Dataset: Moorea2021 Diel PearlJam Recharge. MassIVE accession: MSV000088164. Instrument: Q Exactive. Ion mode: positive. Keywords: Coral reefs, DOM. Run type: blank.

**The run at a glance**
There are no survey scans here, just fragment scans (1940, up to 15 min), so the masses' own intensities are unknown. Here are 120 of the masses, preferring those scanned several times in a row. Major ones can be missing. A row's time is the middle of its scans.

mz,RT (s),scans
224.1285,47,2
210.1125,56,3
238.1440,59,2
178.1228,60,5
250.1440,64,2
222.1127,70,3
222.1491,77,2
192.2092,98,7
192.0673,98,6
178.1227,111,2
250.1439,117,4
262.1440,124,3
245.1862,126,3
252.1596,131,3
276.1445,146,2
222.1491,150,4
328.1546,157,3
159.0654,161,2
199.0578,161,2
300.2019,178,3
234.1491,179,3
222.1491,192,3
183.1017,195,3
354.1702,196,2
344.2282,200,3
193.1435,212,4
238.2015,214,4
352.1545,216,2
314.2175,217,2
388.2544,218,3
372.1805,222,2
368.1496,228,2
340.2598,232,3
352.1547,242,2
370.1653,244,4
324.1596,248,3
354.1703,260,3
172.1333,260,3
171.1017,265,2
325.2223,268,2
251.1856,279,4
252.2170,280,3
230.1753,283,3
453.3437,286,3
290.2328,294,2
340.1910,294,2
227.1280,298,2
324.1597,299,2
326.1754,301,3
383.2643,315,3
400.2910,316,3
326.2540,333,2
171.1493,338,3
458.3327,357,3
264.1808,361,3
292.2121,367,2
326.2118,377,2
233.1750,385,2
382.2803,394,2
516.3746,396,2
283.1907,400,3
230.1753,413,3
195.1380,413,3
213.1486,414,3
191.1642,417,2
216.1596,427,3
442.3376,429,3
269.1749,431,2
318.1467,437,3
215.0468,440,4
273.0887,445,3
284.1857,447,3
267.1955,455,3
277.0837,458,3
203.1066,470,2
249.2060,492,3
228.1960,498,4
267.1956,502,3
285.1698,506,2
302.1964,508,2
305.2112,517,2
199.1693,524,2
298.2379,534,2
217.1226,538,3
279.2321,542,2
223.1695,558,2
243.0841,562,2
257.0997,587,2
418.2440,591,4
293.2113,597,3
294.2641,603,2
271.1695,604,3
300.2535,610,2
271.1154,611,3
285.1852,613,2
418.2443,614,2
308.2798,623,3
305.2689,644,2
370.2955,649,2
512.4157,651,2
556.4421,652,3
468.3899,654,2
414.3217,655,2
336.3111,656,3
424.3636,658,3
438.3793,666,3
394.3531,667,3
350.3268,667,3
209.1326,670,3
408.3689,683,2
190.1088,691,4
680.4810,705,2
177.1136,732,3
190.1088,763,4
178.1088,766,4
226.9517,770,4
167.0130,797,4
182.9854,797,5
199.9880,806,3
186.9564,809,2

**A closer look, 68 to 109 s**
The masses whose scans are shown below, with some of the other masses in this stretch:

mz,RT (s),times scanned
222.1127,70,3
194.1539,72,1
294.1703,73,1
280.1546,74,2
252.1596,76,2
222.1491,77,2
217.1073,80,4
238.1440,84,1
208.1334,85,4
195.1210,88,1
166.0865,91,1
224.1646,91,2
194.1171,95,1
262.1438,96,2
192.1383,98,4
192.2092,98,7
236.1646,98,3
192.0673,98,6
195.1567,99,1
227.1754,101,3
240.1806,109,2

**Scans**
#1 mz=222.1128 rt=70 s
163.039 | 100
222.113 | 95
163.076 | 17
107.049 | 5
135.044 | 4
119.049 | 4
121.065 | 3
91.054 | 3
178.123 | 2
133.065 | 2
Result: The ion is C12H16NO3+. (p = 0.98).
Peak formulas, by exact mass: 107.049 C7H7O+ (loss of C5H9NO2); 135.044 C8H7O2+ (loss of C4H9NO); 163.039 C9H7O3+ (loss of C3H9N); 163.076 C10H11O2+ (loss of C2H5NO); 222.113 C12H16NO3+ precursor

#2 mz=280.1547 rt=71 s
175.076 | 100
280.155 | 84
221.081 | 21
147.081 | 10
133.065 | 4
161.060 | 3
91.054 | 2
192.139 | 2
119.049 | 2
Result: The ion is C15H22NO4+. (p = 1.00).
Peak formulas, by exact mass: 147.081 C10H11O+ (loss of C5H11NO3); 175.076 C11H11O2+ (loss of C4H11NO2); 221.081 C12H13O4+ (loss of C3H9N); 280.155 C15H22NO4+ precursor

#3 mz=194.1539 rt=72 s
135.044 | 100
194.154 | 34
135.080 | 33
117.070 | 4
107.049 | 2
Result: Best ion formula, uncertain: C12H20NO+.

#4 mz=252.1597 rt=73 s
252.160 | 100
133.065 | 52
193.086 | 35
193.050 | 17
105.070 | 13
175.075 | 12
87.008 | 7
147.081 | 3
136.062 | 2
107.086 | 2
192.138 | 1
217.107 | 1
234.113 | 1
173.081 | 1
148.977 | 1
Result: The ion is C14H22NO3+. (p = 1.00).
Peak formulas, by exact mass: 87.008 C3H3O3+ (loss of C11H19N); 105.070 C8H9+ (loss of C6H13NO3); 133.065 C9H9O+ (loss of C5H13NO2); 147.081 C10H11O+ (loss of C4H11NO2); 175.075 C11H11O2+; 193.086 C11H13O3+ (loss of C3H9N); 252.160 C14H22NO3+ precursor

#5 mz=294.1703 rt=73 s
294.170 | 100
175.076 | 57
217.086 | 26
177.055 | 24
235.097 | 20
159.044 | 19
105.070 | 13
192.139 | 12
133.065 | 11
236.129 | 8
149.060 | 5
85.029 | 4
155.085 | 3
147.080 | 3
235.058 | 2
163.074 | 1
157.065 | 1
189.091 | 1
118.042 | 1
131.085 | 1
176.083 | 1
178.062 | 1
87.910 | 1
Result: The ion is C16H24NO4+. (p = 0.99).
Peak formulas, by exact mass: 85.029 C4H5O2+; 105.070 C8H9+ (loss of C8H15NO4); 133.065 C9H9O+ (loss of C7H15NO3); 147.080 C10H11O+ (loss of C6H13NO3); 149.060 C9H9O2+ (loss of C7H15NO2); 155.085 C12H11+; 159.044 C10H7O2+; 175.076 C11H11O2+ (loss of C5H13NO2); 177.055 C10H9O3+ (loss of C6H15NO); 192.139 C12H18NO+ (loss of C4H6O3); 217.086 C13H13O3+; 235.097 C13H15O4+ (loss of C3H9N); 236.129 C13H18NO3+ (loss of C3H6O); 294.170 C16H24NO4+ precursor

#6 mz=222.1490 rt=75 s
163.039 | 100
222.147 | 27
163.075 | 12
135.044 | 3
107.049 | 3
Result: The ion is C13H20NO2+.

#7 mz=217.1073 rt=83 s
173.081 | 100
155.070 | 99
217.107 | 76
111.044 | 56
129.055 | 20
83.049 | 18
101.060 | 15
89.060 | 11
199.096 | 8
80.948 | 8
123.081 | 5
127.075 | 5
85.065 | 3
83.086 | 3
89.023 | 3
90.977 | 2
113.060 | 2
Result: The ion is C10H17O5+. (p = 0.99).
Peak formulas, by exact mass: 83.049 C5H7O+ (loss of C5H10O4); 89.060 C4H9O2+ (loss of C6H8O3); 101.060 C5H9O2+ (loss of C5H8O3); 111.044 C6H7O2+ (loss of C4H10O3); 123.081 C8H11O+ (loss of C2H6O4); 127.075 C7H11O2+ (loss of C3H6O3); 129.055 C6H9O3+ (loss of C4H8O2); 155.070 C8H11O3+ (loss of C2H6O2); 173.081 C8H13O4+ (loss of C2H4O); 199.096 C10H15O4+ (loss of H2O); 217.107 C10H17O5+ precursor

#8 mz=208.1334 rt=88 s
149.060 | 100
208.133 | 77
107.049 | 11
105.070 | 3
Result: The ion is C12H18NO2+. (p = 0.99).
Peak formulas, by exact mass: 107.049 C7H7O+ (loss of C5H11NO); 149.060 C9H9O2+ (loss of C3H9N); 208.133 C12H18NO2+ precursor

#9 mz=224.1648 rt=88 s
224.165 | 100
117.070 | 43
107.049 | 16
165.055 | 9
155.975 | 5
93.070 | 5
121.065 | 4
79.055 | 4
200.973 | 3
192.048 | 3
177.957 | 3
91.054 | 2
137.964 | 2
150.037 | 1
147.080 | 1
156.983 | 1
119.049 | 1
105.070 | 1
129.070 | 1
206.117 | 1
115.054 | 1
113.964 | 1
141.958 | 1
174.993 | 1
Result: The ion is C13H22NO2+. (p = 0.98).
Peak formulas, by exact mass: 79.055 C6H7+ (loss of C7H15NO2); 91.054 C7H7+ (loss of C6H15NO2); 93.070 C7H9+ (loss of C6H13NO2); 107.049 C7H7O+ (loss of C6H15NO); 117.070 C9H9+; 121.065 C8H9O+ (loss of C5H13NO); 224.165 C13H22NO2+ precursor

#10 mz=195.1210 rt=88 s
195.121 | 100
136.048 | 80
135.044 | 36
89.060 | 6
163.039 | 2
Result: Best ion formula, uncertain: C11H16NO2+. What was isolated is the M+1 isotope of that ion.

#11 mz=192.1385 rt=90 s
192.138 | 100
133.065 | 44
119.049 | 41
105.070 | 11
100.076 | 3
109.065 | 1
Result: The ion is C12H18NO+. (p = 1.00). Class: Benzene and substituted derivatives.
Peak formulas, by exact mass: 100.076 C5H10NO+ (loss of C7H8); 105.070 C8H9+ (loss of C4H9NO); 119.049 C8H7O+ (loss of C4H11N); 133.065 C9H9O+ (loss of C3H9N); 192.138 C12H18NO+ precursor

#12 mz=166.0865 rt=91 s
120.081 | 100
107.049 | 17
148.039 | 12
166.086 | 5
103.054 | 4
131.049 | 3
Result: C9H11NO2, seen as [M+H]+. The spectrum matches Phenylalanine, NC(Cc1ccccc1)C(=O)O (MSI level 2).
Peak formulas, by exact mass: 103.054 C8H7+ (loss of CH5NO2); 107.049 C7H7O+ (loss of C2H5NO); 120.081 C8H10N+ (loss of CH2O2); 131.049 C9H7O+ (loss of H2O + NH3); 166.086 C9H12NO2+ precursor

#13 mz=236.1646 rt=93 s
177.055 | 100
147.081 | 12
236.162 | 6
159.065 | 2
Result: Best ion formula, uncertain: C14H22NO2+.

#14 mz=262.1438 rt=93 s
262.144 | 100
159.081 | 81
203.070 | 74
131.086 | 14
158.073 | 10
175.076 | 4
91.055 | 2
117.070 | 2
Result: The ion is C15H20NO3+. (p = 1.00).
Peak formulas, by exact mass: 131.086 C10H11+ (loss of C5H9NO3); 158.073 C11H10O+•; 159.081 C11H11O+ (loss of C4H9NO2); 175.076 C11H11O2+ (loss of C4H9NO); 203.070 C12H11O3+ (loss of C3H9N); 262.144 C15H20NO3+ precursor

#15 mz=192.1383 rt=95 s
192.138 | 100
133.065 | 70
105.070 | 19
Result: The ion is C12H18NO+. (p = 1.00).
Peak formulas, by exact mass: 105.070 C8H9+ (loss of C4H9NO); 133.065 C9H9O+ (loss of C3H9N); 192.138 C12H18NO+ precursor
Candidates for C12H18NO [M]+, with the chance of each: 39% trimethyl-[2-(4-methylphenyl)-2-oxoethyl]azanium, Cc1ccc(C(=O)C[N+](C)(C)C)cc1; 61% other

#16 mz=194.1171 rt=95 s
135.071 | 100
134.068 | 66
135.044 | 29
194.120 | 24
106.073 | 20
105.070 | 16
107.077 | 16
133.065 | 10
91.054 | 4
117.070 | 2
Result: Best ion formula, uncertain: C11H16NO2+. This scan alone may not settle the call.

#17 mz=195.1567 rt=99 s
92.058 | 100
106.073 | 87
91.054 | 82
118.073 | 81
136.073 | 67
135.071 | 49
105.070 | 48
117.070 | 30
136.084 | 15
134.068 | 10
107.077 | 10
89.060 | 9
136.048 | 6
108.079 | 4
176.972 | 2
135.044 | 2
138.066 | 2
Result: Losses from the precursor: C3H9N to 136.084.

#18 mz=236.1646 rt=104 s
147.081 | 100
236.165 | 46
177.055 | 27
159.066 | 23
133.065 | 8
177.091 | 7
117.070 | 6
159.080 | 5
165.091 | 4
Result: The ion is C14H22NO2+. (p = 0.99).
Peak formulas, by exact mass: 117.070 C9H9+ (loss of C5H13NO2); 133.065 C9H9O+ (loss of C5H13NO); 147.081 C10H11O+ (loss of C4H11NO); 159.080 C11H11O+; 177.091 C11H13O2+ (loss of C3H9N); 236.165 C14H22NO2+ precursor

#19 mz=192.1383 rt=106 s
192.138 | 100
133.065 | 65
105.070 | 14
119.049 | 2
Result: The ion is C12H18NO+. (p = 1.00).
Peak formulas, by exact mass: 105.070 C8H9+ (loss of C4H9NO); 133.065 C9H9O+ (loss of C3H9N); 192.138 C12H18NO+ precursor
Candidates for C12H18NO [M]+, with the chance of each: 25% trimethyl-[2-(4-methylphenyl)-2-oxoethyl]azanium, Cc1ccc(C(=O)C[N+](C)(C)C)cc1; 75% other

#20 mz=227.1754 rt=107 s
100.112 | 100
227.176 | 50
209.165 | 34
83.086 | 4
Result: The ion is C12H23N2O2+. (p = 1.00).
Peak formulas, by exact mass: 100.112 C6H14N+ (loss of C6H9NO2); 209.165 C12H21N2O+ (loss of H2O); 227.176 C12H23N2O2+ precursor

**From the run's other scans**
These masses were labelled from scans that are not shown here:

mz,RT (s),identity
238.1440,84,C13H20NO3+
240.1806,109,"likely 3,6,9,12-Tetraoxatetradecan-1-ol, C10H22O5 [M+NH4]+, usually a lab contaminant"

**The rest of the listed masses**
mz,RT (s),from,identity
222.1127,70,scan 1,C12H16NO3+
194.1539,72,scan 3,tentatively C12H20NO+
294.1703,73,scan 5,C16H24NO4+
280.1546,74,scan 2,C15H22NO4+
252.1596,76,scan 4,C14H22NO3+
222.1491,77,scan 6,probably C13H20NO2+
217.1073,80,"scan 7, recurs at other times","C10H17O5+ (perhaps background, or a peak's tail)"
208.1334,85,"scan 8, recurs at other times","C12H18NO2+ (perhaps background, or a peak's tail)"
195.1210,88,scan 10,perhaps an isotope peak of C11H16NO2+
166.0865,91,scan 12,"putatively Phenylalanine, C9H11NO2 [M+H]+"
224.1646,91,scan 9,C13H22NO2+
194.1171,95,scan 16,tentatively C11H16NO2+
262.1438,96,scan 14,C15H20NO3+
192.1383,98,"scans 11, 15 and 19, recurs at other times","C12H18NO+ (perhaps background, or a peak's tail)"
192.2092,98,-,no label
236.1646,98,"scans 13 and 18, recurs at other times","tentatively C14H22NO2+ (perhaps background, or a peak's tail)"
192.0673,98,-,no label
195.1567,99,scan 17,no label
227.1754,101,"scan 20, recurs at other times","C12H23N2O2+ (perhaps background, or a peak's tail)"